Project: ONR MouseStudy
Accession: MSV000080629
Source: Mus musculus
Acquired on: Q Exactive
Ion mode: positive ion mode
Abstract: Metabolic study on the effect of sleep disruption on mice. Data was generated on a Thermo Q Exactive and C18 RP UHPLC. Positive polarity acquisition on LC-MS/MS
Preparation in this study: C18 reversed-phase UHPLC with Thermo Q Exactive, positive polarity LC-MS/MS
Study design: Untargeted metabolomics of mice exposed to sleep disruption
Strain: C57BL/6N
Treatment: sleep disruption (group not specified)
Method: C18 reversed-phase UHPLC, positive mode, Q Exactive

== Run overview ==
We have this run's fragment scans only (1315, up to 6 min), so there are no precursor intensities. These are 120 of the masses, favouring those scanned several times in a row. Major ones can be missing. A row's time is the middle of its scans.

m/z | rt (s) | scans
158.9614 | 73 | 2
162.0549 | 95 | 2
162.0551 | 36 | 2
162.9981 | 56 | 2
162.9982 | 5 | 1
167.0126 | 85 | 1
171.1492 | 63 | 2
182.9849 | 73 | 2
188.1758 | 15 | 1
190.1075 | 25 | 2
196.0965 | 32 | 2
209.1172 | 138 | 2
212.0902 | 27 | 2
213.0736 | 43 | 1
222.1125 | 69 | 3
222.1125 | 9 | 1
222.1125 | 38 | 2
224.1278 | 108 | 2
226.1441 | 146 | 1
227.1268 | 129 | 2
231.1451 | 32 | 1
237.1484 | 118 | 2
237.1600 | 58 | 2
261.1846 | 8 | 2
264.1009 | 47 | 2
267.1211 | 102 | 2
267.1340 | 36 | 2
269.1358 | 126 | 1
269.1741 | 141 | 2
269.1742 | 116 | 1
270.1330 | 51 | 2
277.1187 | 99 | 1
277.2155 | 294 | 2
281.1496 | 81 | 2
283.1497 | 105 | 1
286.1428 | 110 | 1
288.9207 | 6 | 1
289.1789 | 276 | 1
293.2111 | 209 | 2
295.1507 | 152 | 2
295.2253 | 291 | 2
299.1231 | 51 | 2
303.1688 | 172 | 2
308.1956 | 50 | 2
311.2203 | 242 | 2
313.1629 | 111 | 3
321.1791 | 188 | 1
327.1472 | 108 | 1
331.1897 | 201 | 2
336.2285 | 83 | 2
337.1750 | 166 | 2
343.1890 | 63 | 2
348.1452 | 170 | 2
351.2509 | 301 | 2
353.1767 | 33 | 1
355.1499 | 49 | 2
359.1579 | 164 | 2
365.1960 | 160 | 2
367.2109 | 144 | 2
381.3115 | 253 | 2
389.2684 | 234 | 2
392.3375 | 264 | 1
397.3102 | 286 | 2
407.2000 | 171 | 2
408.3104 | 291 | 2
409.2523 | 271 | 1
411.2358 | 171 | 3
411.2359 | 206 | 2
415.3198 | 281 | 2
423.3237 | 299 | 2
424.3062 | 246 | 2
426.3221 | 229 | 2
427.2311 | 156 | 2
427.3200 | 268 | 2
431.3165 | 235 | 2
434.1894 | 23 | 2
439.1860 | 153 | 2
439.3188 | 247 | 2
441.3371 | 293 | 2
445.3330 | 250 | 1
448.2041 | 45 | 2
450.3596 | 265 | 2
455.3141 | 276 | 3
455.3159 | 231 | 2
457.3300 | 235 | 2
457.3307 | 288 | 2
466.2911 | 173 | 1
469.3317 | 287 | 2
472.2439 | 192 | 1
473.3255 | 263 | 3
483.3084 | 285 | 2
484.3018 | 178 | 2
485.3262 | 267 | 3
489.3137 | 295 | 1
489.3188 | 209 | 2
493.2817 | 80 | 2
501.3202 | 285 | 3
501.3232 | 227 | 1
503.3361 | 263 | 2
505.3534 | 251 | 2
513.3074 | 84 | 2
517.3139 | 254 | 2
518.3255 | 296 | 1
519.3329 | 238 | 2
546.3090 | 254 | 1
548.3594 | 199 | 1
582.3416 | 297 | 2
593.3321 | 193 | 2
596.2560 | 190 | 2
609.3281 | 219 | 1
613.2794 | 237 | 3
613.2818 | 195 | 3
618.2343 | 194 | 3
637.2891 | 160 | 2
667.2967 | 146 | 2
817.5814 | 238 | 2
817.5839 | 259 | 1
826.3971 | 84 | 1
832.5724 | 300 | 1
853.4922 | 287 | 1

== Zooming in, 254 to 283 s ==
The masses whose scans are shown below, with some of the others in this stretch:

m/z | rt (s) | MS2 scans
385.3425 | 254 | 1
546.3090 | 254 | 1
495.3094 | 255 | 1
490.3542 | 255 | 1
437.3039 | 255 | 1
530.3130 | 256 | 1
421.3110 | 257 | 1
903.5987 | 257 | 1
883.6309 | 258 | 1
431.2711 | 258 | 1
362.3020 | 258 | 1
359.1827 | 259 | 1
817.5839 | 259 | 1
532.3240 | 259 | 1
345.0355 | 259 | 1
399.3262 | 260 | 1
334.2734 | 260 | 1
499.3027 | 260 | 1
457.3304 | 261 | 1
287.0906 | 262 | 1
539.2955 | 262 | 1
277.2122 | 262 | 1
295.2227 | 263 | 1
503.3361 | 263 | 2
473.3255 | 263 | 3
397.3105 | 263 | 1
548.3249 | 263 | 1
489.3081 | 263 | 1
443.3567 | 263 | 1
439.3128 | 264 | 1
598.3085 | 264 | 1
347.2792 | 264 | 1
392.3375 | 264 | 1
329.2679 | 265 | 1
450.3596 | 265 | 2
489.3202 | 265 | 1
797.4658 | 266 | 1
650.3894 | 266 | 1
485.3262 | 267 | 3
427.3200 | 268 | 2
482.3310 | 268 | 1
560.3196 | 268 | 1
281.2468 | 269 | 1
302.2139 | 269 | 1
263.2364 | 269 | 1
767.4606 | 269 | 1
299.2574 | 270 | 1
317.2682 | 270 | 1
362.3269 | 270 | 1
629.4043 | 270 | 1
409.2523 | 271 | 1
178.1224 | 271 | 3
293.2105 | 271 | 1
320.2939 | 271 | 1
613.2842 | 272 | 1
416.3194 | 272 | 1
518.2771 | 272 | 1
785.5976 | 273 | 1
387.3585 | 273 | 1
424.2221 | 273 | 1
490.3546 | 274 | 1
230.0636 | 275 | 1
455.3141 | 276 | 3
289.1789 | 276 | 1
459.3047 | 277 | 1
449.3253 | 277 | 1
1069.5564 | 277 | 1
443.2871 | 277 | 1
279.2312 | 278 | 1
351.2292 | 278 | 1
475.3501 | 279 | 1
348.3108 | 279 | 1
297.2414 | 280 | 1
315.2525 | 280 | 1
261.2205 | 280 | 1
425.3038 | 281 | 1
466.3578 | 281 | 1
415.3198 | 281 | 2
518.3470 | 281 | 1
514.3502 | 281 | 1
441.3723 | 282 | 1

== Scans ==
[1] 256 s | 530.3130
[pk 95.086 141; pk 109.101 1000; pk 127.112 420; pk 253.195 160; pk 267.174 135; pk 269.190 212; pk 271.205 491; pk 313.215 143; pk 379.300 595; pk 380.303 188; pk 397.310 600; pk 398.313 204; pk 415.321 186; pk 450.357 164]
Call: Neutral losses: SO3 to 450.357. Fragments with one fitting formula: 109.101 C8H13+, 95.086 C7H11+. No confident formula. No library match.

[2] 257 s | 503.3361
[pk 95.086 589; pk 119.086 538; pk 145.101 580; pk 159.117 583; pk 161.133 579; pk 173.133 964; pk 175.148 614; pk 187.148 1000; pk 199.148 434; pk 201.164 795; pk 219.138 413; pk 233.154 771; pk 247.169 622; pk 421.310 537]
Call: C30H46O6, seen as [M+H]+. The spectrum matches ilexgeninA, CC1CCC2(C(=O)O)CCC3(C)C(=CCC4C5(C)CCC(O)C(C)(C(=O)O)C5CCC43C)C2C1(C)O (MSI level 2).
Fragment ions:
  m/z 95.086 C7H11+
  m/z 119.086 C9H11+
  m/z 145.101 C11H13+
  m/z 159.117 C12H15+
  m/z 161.133 C12H17+
  m/z 173.133 C13H17+
  m/z 175.148 C13H19+
  m/z 187.148 C14H19+
  m/z 199.148 C15H19+
  m/z 201.164 C15H21+
  m/z 219.138 C14H19O2+
  m/z 247.169 C16H23O2+
  m/z 421.310 C29H41O2+

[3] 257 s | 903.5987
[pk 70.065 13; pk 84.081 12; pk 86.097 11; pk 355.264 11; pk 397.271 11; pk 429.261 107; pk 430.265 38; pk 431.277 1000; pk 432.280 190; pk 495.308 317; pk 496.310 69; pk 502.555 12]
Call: Tentative composition C50H83N2O12+. Another ion of the same compound would help confirm this.

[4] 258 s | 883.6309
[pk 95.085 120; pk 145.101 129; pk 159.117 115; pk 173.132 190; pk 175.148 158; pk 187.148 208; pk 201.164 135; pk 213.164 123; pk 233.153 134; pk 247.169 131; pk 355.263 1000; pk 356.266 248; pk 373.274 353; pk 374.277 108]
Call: Tentatively the lipid CAR 17:2;O2 (C24H43NO6, [2M+H]+). Another ion of the same compound would help confirm this.
Fragment ions:
  m/z 95.085 C7H11+
  m/z 145.101 C11H13+
  m/z 159.117 C12H15+
  m/z 173.132 C13H17+
  m/z 175.148 C13H19+
  m/z 187.148 C14H19+
  m/z 201.164 C15H21+
  m/z 213.164 C16H21+
  m/z 233.153 C15H21O2+
  m/z 247.169 C16H23O2+
  m/z 355.263 C24H35O2+
  m/z 373.274 C24H37O3+

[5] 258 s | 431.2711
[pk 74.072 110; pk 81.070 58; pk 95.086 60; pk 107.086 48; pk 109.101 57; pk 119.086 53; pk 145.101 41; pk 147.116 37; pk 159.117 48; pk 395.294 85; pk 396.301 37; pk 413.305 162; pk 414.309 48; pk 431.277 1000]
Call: Neutral losses: HCl to 395.294. Fragments with one fitting formula: 159.117 C12H15+, 147.116 C11H15+, 145.101 C11H13+, 119.086 C9H11+, 109.101 C8H13+, 107.086 C8H11+, 95.086 C7H11+, 81.070 C6H9+, 74.072 C2H8N3+. No confident formula. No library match.

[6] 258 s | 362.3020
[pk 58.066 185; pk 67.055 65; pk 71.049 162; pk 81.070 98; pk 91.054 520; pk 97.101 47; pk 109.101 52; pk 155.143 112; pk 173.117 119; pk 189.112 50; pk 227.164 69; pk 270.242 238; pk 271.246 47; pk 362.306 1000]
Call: Tentative composition C23H40NO2+.
Fragment ions:
  m/z 58.066 C3H8N+
  m/z 67.055 C5H7+
  m/z 71.049 C4H7O+
  m/z 81.070 C6H9+
  m/z 91.054 C7H7+
  m/z 97.101 C7H13+
  m/z 109.101 C8H13+
  m/z 155.143 C10H19O+
  m/z 270.242 C16H32NO2+ (loss of C7H8)
  m/z 362.306 precursor

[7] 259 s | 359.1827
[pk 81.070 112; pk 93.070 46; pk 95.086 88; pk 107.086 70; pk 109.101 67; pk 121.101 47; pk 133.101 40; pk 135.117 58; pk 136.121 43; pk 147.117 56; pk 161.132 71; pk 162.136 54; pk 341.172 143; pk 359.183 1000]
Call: Tentative composition C19H28NaO5+.
Fragment ions:
  m/z 81.070 C6H9+
  m/z 93.070 C7H9+
  m/z 95.086 C7H11+
  m/z 107.086 C8H11+
  m/z 109.101 C8H13+
  m/z 135.117 C10H15+
  m/z 147.117 C11H15+
  m/z 161.132 C12H17+
  m/z 341.172 C19H26NaO4+ (loss of H2O)
  m/z 359.183 precursor

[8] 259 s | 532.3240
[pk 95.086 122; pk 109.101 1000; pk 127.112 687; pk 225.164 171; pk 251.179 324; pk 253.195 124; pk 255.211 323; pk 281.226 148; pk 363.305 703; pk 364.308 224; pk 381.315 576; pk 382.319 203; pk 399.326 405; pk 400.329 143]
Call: Fragments with one fitting formula: 109.101 C8H13+, 95.086 C7H11+. Tentative formulas, best first: C28H47NNaO7+, score 0.14. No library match.

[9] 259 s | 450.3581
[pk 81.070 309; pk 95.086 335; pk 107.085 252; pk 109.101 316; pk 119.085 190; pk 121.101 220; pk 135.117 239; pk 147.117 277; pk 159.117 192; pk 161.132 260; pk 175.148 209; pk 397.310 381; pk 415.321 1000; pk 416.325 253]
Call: Ion C27H48NO4+, likely [M+NH4]+ of C27H44O4; structure open.
Fragment ions:
  m/z 81.070 C6H9+
  m/z 95.086 C7H11+
  m/z 107.085 C8H11+
  m/z 109.101 C8H13+
  m/z 119.085 C9H11+
  m/z 135.117 C10H15+
  m/z 147.117 C11H15+
  m/z 159.117 C12H15+
  m/z 161.132 C12H17+
  m/z 175.148 C13H19+
  m/z 397.310 C27H41O2+ (loss of 2 H2O + NH3)
  m/z 415.321 C27H43O3+ (loss of H2O + NH3)

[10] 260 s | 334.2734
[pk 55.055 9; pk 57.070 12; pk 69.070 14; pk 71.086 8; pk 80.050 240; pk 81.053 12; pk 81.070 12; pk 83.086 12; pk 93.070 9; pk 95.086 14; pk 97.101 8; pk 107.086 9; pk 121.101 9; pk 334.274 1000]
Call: [M]+ of C21H36NO2; probably 16-pyridin-1-ium-1-ylhexadecanoic acid, O=C(O)CCCCCCCCCCCCCCC[n+]1ccccc1 or a near isomer.
Fragment ions:
  m/z 57.070 C4H9+
  m/z 69.070 C5H9+
  m/z 80.050 C5H6N+
  m/z 81.070 C6H9+
  m/z 83.086 C6H11+
  m/z 95.086 C7H11+
  m/z 334.274 precursor

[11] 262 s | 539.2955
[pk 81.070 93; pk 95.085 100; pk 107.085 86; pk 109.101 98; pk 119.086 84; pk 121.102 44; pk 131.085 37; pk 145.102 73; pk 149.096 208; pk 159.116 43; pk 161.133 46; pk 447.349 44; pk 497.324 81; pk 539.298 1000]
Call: Fragments with one fitting formula: 161.133 C12H17+, 159.116 C12H15+, 145.102 C11H13+, 131.085 C10H11+, 119.086 C9H11+, 109.101 C8H13+, 107.085 C8H11+, 95.085 C7H11+, 81.070 C6H9+. Tentative formulas, best first: C27H43N2O9+, score 0.14. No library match.

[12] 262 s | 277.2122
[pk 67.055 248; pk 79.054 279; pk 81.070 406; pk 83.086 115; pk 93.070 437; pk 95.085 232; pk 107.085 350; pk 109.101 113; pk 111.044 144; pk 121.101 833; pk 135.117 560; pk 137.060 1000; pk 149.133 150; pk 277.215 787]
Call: Tentative formulas, best first: C13H29N2O4+, score 0.79. If right, neutral C13H28N2O4, [M+H]+. If C13H29N2O4+: fragment formulas: 149.133 C11H17+, 137.060 C8H9O2+, 135.117 C10H15+, 111.044 C6H7O2+, 109.101 C8H13+, 107.085 C8H11+, 95.085 C7H11+, 93.070 C7H9+, 83.086 C6H11+, 81.070 C6H9+, 79.054 C6H7+, 67.055 C5H7+. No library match.

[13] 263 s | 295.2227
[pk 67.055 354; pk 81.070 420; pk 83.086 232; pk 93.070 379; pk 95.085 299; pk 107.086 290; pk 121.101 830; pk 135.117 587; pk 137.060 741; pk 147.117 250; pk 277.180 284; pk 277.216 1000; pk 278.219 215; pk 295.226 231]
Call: Fragments with one fitting formula: 95.085 C7H11+, 93.070 C7H9+, 83.086 C6H11+, 81.070 C6H9+, 67.055 C5H7+. No confident formula. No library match.

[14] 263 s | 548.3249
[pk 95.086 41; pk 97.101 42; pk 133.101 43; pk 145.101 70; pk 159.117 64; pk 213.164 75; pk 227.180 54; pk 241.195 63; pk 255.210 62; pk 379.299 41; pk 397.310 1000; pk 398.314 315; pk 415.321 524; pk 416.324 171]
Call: Ion C27H50NO8S+, likely [M+NH4]+ of C27H46O8S; structure open.

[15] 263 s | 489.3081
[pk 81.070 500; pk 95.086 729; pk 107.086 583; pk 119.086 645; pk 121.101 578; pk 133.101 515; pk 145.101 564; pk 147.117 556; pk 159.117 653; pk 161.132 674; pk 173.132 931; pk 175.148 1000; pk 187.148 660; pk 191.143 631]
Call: Fragments with one fitting formula: 173.132 C13H17+, 161.132 C12H17+, 159.117 C12H15+, 147.117 C11H15+, 145.101 C11H13+, 119.086 C9H11+, 107.086 C8H11+, 95.086 C7H11+, 81.070 C6H9+. Tentative formulas, best first: C25H45O9+, score 0.14. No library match.

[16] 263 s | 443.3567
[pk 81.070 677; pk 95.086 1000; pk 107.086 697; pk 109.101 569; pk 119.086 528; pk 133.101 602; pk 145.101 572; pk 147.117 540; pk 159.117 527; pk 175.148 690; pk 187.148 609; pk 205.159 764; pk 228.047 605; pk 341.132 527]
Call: Tentative formulas, best first: C23H47N4O4+, score 0.51. If right, neutral C23H46N4O4, [M+H]+. If C23H47N4O4+: assigned ions: 205.159 C14H21O+, 187.148 C14H19+, 175.148 C13H19+, 159.117 C12H15+, 147.117 C11H15+, 145.101 C11H13+, 119.086 C9H11+, 109.101 C8H13+, 107.086 C8H11+, 95.086 C7H11+, 81.070 C6H9+. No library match.

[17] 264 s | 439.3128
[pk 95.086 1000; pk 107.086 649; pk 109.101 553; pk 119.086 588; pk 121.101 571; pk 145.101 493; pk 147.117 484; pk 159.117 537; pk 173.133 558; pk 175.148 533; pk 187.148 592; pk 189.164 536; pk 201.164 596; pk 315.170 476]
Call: Fragments with one fitting formula: 173.133 C13H17+, 159.117 C12H15+, 147.117 C11H15+, 145.101 C11H13+, 119.086 C9H11+, 109.101 C8H13+, 107.086 C8H11+, 95.086 C7H11+. Tentative formulas, best first: C28H43N2S+, score 0.12. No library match.

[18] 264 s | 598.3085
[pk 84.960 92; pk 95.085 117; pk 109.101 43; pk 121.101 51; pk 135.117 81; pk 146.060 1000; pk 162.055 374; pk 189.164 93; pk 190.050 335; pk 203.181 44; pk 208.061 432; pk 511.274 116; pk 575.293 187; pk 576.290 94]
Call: Fragments with one fitting formula: 135.117 C10H15+, 95.085 C7H11+. No confident formula. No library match.

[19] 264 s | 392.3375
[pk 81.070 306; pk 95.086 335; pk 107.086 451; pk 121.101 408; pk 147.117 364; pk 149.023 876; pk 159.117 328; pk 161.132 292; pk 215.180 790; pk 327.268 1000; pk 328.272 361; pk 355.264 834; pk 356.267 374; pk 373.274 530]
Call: Fragments with one fitting formula: 161.132 C12H17+, 159.117 C12H15+, 147.117 C11H15+, 107.086 C8H11+, 95.086 C7H11+, 81.070 C6H9+. No confident formula. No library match.

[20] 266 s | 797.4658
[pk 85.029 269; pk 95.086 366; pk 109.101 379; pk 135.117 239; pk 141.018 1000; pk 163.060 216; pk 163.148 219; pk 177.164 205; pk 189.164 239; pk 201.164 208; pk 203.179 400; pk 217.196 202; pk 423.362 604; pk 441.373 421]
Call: Tentatively Soyasaponin III, CC1(C)CC(O)C2(C)CCC3(C)C(=CCC4C5(C)CCC(OC6OC(C(=O)O)C(O)C(O)C6OC6OC(CO)C(O)C(O)C6O)C(C)(CO)C5CCC43C)C2C1 or a related isomer (C42H68O14, [M+H]+).
Fragment ions:
  m/z 85.029 C4H5O2+
  m/z 95.086 C7H11+
  m/z 109.101 C8H13+
  m/z 135.117 C10H15+
  m/z 141.018 C6H5O4+
  m/z 163.060 C6H11O5+
  m/z 163.148 C12H19+
  m/z 177.164 C13H21+
  m/z 189.164 C14H21+
  m/z 201.164 C15H21+
  m/z 203.179 C15H23+
  m/z 217.196 C16H25+
  m/z 423.362 C30H47O+
  m/z 441.373 C30H49O2+
Structure candidates for C42H68O14 [M+H]+, most likely first:
  Soyasaponin III, CC1(C)CC(O)C2(C)CCC3(C)C(=CCC4C5(C)CCC(OC6OC(C(=O)O)C(O)C(O)C6OC6OC(CO)C(O)C(O)C6O)C(C)(CO)C5CCC43C)C2C1, p=0.29
  none of these, p=0.71

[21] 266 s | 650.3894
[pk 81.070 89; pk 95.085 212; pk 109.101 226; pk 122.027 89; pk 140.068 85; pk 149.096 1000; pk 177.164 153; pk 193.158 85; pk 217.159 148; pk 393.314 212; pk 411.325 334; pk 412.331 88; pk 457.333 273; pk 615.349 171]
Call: Ion C35H56NO10+, likely [M+NH4]+ of C35H52O10; structure open.
Fragment ions:
  m/z 81.070 C6H9+
  m/z 95.085 C7H11+
  m/z 109.101 C8H13+
  m/z 149.096 C10H13O+
  m/z 177.164 C13H21+
  m/z 193.158 C13H21O+
  m/z 217.159 C15H21O+
  m/z 393.314 C28H41O+
  m/z 411.325 C28H43O2+
  m/z 457.333 C29H45O4+

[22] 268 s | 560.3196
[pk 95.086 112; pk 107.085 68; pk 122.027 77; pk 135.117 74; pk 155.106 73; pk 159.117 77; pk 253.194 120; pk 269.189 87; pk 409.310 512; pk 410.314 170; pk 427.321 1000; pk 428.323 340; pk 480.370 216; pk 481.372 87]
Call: The ion is C28H50NO8S+.

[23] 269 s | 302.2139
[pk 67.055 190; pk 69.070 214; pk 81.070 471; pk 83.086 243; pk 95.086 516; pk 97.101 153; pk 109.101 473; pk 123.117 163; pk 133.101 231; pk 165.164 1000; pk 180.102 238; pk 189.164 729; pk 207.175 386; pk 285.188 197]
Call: Tentative composition C16H32NO2S+.
Fragment ions:
  m/z 67.055 C5H7+
  m/z 69.070 C5H9+
  m/z 81.070 C6H9+
  m/z 83.086 C6H11+
  m/z 95.086 C7H11+
  m/z 97.101 C7H13+
  m/z 109.101 C8H13+
  m/z 123.117 C9H15+
  m/z 165.164 C12H21+
  m/z 189.164 C14H21+
  m/z 207.175 C14H23O+
  m/z 285.188 C16H29O2S+ (loss of NH3)

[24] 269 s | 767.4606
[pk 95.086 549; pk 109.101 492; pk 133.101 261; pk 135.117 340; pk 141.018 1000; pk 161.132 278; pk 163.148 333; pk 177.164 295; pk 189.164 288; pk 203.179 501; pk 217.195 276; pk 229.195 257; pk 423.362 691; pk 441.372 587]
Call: [M+H]+ of C41H66O13; probably Soyasaponin IV, CC1(C)CC(O)C2(C)CCC3(C)C(=CCC4C5(C)CCC(OC6OC(C(=O)O)C(O)C(O)C6OC6OCC(O)C(O)C6O)C(C)(CO)C5CCC43C)C2C1 or a near isomer. Likely class: Prenol lipids.
Fragment ions:
  m/z 95.086 C7H11+
  m/z 109.101 C8H13+
  m/z 135.117 C10H15+
  m/z 141.018 C6H5O4+
  m/z 161.132 C12H17+
  m/z 163.148 C12H19+
  m/z 177.164 C13H21+
  m/z 189.164 C14H21+
  m/z 203.179 C15H23+
  m/z 217.195 C16H25+
  m/z 229.195 C17H25+
  m/z 423.362 C30H47O+
  m/z 441.372 C30H49O2+
Structure candidates for C41H66O13 [M+H]+, most likely first:
  Soyasaponin IV, CC1(C)CC(O)C2(C)CCC3(C)C(=CCC4C5(C)CCC(OC6OC(C(=O)O)C(O)C(O)C6OC6OCC(O)C(O)C6O)C(C)(CO)C5CCC43C)C2C1, p=0.18
  none of these, p=0.82

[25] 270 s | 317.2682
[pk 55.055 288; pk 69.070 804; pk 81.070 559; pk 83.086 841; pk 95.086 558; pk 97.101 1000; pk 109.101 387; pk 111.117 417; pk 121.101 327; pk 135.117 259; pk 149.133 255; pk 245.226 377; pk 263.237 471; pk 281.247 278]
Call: [M+H]+ of C18H36O4; probably 9,10-Dihydroxystearic acid, CCCCCCCCC(O)C(O)CCCCCCCC(=O)O or a near isomer.
Fragment ions:
  m/z 55.055 C4H7+
  m/z 69.070 C5H9+
  m/z 81.070 C6H9+
  m/z 83.086 C6H11+
  m/z 95.086 C7H11+
  m/z 97.101 C7H13+
  m/z 109.101 C8H13+
  m/z 111.117 C8H15+
  m/z 135.117 C10H15+
  m/z 149.133 C11H17+
  m/z 245.226 C18H29+
  m/z 263.237 C18H31O+ (loss of 3 H2O)
  m/z 281.247 C18H33O2+ (loss of 2 H2O)

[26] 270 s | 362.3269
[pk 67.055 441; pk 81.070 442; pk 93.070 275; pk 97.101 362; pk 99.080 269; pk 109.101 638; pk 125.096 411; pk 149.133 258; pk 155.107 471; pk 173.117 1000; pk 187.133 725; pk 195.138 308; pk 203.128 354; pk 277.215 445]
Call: Tentative formulas, best first: C20H44NO4+, score 0.57. If right, neutral C20H40O4, [M+NH4]+. If C20H44NO4+: fragment formulas: 195.138 C12H19O2+, 187.133 C10H19O3+, 173.117 C9H17O3+, 155.107 C9H15O2+, 149.133 C11H17+, 125.096 C8H13O+, 109.101 C8H13+, 99.080 C6H11O+, 97.101 C7H13+, 93.070 C7H9+, 81.070 C6H9+, 67.055 C5H7+. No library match.

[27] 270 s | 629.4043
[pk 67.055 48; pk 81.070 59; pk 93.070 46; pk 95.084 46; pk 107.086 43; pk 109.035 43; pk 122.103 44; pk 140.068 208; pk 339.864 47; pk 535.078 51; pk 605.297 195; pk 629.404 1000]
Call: Tentative composition C35H58NaO8+. Another ion of the same compound would help confirm this.

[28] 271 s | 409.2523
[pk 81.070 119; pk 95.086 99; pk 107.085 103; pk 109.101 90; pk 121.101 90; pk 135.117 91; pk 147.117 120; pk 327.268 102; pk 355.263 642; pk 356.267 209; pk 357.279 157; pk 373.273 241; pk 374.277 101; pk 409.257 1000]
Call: Fragments with one fitting formula: 147.117 C11H15+, 135.117 C10H15+, 109.101 C8H13+, 107.085 C8H11+, 95.086 C7H11+, 81.070 C6H9+. No confident formula. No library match.

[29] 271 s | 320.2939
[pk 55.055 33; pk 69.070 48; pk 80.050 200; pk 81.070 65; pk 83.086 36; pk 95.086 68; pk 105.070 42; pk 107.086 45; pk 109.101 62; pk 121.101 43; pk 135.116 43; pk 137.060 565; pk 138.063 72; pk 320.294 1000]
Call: The ion is C21H38NO+. This scan alone may not settle the call.

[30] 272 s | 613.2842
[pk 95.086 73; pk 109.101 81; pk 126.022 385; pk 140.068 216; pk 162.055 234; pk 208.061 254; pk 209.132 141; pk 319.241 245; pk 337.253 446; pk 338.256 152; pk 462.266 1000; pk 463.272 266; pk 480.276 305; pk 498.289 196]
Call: Tentatively 3-Sulfocholyltaurine, CC(CCC(=O)NCCS(=O)(=O)O)C1CCC2C3C(O)CC4CC(OS(=O)(=O)O)CCC4(C)C3CC(O)C12C or a related isomer (C26H45NO10S2, [M+NH4]+). Likely class: Steroids and steroid derivatives.
Fragment ions:
  m/z 95.086 C7H11+
  m/z 109.101 C8H13+
  m/z 126.022 C2H8NO3S+
  m/z 162.055 C9H8NO2+
  m/z 208.061 C10H10NO4+
  m/z 498.289 C23H48NO6S2+
Structure candidates for C26H45NO10S2 [M+NH4]+, most likely first:
  3-Sulfocholyltaurine, CC(CCC(=O)NCCS(=O)(=O)O)C1CCC2C3C(O)CC4CC(OS(=O)(=O)O)CCC4(C)C3CC(O)C12C, p=0.28
  CC(CCC(=O)NCCS(=O)(=O)O)C1CCC2C3C(OS(=O)(=O)O)CC4CC(O)CCC4(C)C3CC(O)C12C, p=0.14
  CC(CCC(=O)NCCS(=O)(=O)O)C1CCC2C3C(O)CC4CC(O)CCC4(C)C3CC(OS(=O)(=O)O)C12C (in silico), p=0.03
  none of these, p=0.55

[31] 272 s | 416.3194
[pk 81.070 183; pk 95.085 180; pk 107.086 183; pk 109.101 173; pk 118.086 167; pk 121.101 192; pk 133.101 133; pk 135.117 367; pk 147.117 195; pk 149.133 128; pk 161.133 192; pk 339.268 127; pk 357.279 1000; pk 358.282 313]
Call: Fragments with one fitting formula: 161.133 C12H17+, 149.133 C11H17+, 147.117 C11H15+, 135.117 C10H15+, 118.086 C5H12NO2+, 109.101 C8H13+, 107.086 C8H11+, 95.085 C7H11+, 81.070 C6H9+. No confident formula. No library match.

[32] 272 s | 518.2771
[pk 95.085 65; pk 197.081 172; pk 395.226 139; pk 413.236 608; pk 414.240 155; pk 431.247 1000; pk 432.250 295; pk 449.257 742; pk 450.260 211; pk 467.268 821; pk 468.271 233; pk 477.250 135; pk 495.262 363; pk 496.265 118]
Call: Fragments with one fitting formula: 95.085 C7H11+. Tentative formulas, best first: C25H44NO8S+, score 0.17. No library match.

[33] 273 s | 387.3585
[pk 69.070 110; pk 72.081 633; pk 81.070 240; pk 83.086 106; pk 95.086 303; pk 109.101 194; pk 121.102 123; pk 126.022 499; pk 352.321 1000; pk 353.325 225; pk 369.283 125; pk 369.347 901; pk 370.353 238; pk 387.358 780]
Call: Tentative composition C22H47N2O3+.
Fragment ions:
  m/z 69.070 C5H9+
  m/z 72.081 C4H10N+
  m/z 81.070 C6H9+
  m/z 83.086 C6H11+
  m/z 95.086 C7H11+
  m/z 109.101 C8H13+
  m/z 352.321 C22H42NO2+ (loss of H2O + NH3)
  m/z 369.347 C22H45N2O2+ (loss of H2O)
  m/z 387.358 precursor

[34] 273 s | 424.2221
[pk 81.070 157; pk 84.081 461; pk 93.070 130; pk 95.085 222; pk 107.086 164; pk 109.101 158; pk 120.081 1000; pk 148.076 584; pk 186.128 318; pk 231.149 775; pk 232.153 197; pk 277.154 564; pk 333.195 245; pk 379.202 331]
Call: Ion C24H30N3O4+, likely [M+H]+ of C24H29N3O4; structure open. Likely class: Carboxylic acids and derivatives.
Fragment ions:
  m/z 81.070 C6H9+
  m/z 84.081 C5H10N+
  m/z 93.070 C7H9+
  m/z 95.085 C7H11+
  m/z 107.086 C8H11+
  m/z 109.101 C8H13+
  m/z 120.081 C8H10N+
  m/z 148.076 C9H10NO+
  m/z 186.128 C13H16N+
  m/z 231.149 C14H19N2O+
  m/z 277.154 C15H21N2O3+
  m/z 333.195 C22H25N2O+ (loss of C2H5NO3)
  m/z 379.202 C23H27N2O3+ (loss of CH3NO)

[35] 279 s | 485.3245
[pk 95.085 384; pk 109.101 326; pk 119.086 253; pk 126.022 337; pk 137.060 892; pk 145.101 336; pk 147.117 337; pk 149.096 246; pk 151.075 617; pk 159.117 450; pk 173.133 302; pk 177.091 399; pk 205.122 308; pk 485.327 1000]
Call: This mass peaks at the same time as that of scan 2, and together they fit one molecule, C30H46O6, as [M+H]+ there and [M+H-H2O]+ here. So this ion is probably C30H45O5+.
Fragment ions:
  m/z 95.085 C7H11+
  m/z 109.101 C8H13+
  m/z 119.086 C9H11+
  m/z 137.060 C8H9O2+
  m/z 145.101 C11H13+
  m/z 147.117 C11H15+
  m/z 149.096 C10H13O+
  m/z 151.075 C9H11O2+
  m/z 159.117 C12H15+
  m/z 173.133 C13H17+
  m/z 177.091 C11H13O2+
  m/z 205.122 C13H17O2+
  m/z 485.327 precursor

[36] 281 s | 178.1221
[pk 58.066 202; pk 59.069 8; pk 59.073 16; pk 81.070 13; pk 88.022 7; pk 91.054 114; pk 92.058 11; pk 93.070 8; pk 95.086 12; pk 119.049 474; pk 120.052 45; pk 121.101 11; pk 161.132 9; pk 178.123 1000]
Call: The ion is C11H16NO+.
Fragment ions:
  m/z 58.066 C3H8N+
  m/z 91.054 C7H7+ (loss of C4H9NO)
  m/z 119.049 C8H7O+ (loss of C3H9N)
  m/z 178.123 precursor
Structure candidates for C11H16NO [M]+, most likely first:
  (3-formylphenyl)methyl-trimethylazanium, C[N+](C)(C)Cc1cccc(C=O)c1, p=0.34
  (2-formylphenyl)methyl-trimethylazanium, C[N+](C)(C)Cc1ccccc1C=O, p=0.27
  trimethyl(phenacyl)azanium, C[N+](C)(C)CC(=O)c1ccccc1, p=0.16
  (4-formylphenyl)methyl-trimethylazanium, C[N+](C)(C)Cc1ccc(C=O)cc1, p=0.04
  none of these, p=0.19

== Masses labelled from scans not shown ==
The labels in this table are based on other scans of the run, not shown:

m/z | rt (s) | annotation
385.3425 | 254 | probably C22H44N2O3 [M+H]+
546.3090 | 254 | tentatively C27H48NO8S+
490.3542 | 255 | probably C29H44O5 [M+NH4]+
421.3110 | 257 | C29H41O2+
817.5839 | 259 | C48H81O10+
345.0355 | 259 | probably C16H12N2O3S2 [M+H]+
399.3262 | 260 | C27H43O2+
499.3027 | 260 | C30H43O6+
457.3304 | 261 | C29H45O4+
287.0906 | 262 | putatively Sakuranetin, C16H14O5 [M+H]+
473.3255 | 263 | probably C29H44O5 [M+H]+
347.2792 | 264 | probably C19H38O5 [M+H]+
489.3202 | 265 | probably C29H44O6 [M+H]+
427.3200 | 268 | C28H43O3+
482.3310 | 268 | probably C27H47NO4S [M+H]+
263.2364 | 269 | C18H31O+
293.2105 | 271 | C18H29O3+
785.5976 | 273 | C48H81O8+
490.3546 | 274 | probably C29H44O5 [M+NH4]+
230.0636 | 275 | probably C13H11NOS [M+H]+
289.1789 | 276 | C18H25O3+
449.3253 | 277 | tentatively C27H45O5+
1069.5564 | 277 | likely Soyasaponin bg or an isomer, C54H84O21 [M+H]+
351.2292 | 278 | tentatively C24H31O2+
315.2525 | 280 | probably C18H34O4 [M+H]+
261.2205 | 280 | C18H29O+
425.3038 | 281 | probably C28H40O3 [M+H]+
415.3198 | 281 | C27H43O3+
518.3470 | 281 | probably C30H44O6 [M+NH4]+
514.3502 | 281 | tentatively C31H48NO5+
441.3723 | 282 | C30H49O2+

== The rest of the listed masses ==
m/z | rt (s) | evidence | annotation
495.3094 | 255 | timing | probably [M+Na]+ of the molecule that gives 490.3542 (C29H44O5)
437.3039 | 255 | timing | probably [M+H-2H2O]+ of the molecule that gives 490.3542 (C29H44O5)
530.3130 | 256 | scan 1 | unknown
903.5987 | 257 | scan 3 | tentatively C50H83N2O12+
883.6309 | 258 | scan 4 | tentatively CAR 17:2;O2, C24H43NO6 [2M+H]+
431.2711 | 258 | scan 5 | unknown
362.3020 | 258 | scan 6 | tentatively C23H40NO2+
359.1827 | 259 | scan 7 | tentatively C19H28NaO5+
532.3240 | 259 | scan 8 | unknown
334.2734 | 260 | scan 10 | likely 16-pyridin-1-ium-1-ylhexadecanoic acid or an isomer, C21H36NO2 [M]+
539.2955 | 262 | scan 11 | unknown
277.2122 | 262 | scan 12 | unknown
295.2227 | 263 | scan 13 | unknown
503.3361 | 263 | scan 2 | putatively ilexgeninA, C30H46O6 [M+H]+
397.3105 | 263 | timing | probably [M+H-2H2O]+ of the molecule that gives 450.3596 (C27H44O4)
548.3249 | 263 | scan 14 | probably C27H46O8S [M+NH4]+
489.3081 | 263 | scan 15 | unknown
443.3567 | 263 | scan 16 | unknown
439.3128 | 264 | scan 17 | unknown
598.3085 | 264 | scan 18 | unknown
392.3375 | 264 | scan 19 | unknown
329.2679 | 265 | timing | probably [M+H-H2O]+ of the molecule that gives 347.2792 (C19H38O5)
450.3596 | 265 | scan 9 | probably C27H44O4 [M+NH4]+
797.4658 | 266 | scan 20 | tentatively Soyasaponin III or an isomer, C42H68O14 [M+H]+
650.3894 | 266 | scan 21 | probably C35H52O10 [M+NH4]+
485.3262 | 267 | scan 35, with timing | probably [M+H-H2O]+ of the molecule that gives 503.3361 (putatively ilexgeninA)
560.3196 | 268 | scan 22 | probably C28H50NO8S+
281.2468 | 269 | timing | probably [M+H-2H2O]+ of the molecule that gives 317.2682 (likely 9,10-Dihydroxystearic acid or an isomer)
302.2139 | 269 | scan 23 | tentatively C16H32NO2S+
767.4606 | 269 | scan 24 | likely Soyasaponin IV or an isomer, C41H66O13 [M+H]+
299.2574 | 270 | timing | probably [M+H-H2O]+ of the molecule that gives 317.2682 (likely 9,10-Dihydroxystearic acid or an isomer)
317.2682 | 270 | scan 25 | likely 9,10-Dihydroxystearic acid or an isomer, C18H36O4 [M+H]+
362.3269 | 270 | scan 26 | unknown
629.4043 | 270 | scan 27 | tentatively C35H58NaO8+
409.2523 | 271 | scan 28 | unknown
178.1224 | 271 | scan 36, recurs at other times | C11H16NO+ (perhaps background, or a peak's tail)
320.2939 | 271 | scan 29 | probably C21H38NO+
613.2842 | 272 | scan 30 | tentatively 3-Sulfocholyltaurine or an isomer, C26H45NO10S2 [M+NH4]+
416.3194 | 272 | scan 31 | unknown
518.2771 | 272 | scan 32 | unknown
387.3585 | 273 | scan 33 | tentatively C22H47N2O3+
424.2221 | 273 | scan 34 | probably C24H29N3O4 [M+H]+
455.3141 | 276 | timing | probably [M+H-H2O]+ of the molecule that gives 490.3546 (C29H44O5)
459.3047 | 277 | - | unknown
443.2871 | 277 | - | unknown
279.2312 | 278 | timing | probably [M+H-2H2O]+ of the molecule that gives 315.2525 (C18H34O4)
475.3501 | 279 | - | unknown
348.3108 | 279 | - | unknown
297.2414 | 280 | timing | probably [M+H-H2O]+ of the molecule that gives 315.2525 (C18H34O4)
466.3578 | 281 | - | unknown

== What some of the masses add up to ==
- At 255 s, 3 masses probably come from one molecule, C29H44O5: 490.3542 [M+NH4]+, 495.3094 [M+Na]+ and 437.3039 [M+H-2H2O]+.
- At 263 s, 2 masses probably come from one molecule, putatively ilexgeninA (C30H46O6): 503.3361 [M+H]+ and 485.3262 [M+H-H2O]+.
- At 264 s, 2 masses probably come from one molecule, C19H38O5: 347.2792 [M+H]+ and 329.2679 [M+H-H2O]+.
- At 265 s, 2 masses probably come from one molecule, C27H44O4: 450.3596 [M+NH4]+ and 397.3105 [M+H-2H2O]+.
- At 270 s, 3 masses probably come from one molecule, likely 9,10-Dihydroxystearic acid or an isomer (C18H36O4): 317.2682 [M+H]+, 299.2574 [M+H-H2O]+ and 281.2468 [M+H-2H2O]+.
- At 274 s, 2 masses probably come from one molecule, C29H44O5: 490.3546 [M+NH4]+ and 455.3141 [M+H-H2O]+.
- At 280 s, 3 masses probably come from one molecule, C18H34O4: 315.2525 [M+H]+, 297.2414 [M+H-H2O]+ and 279.2312 [M+H-2H2O]+.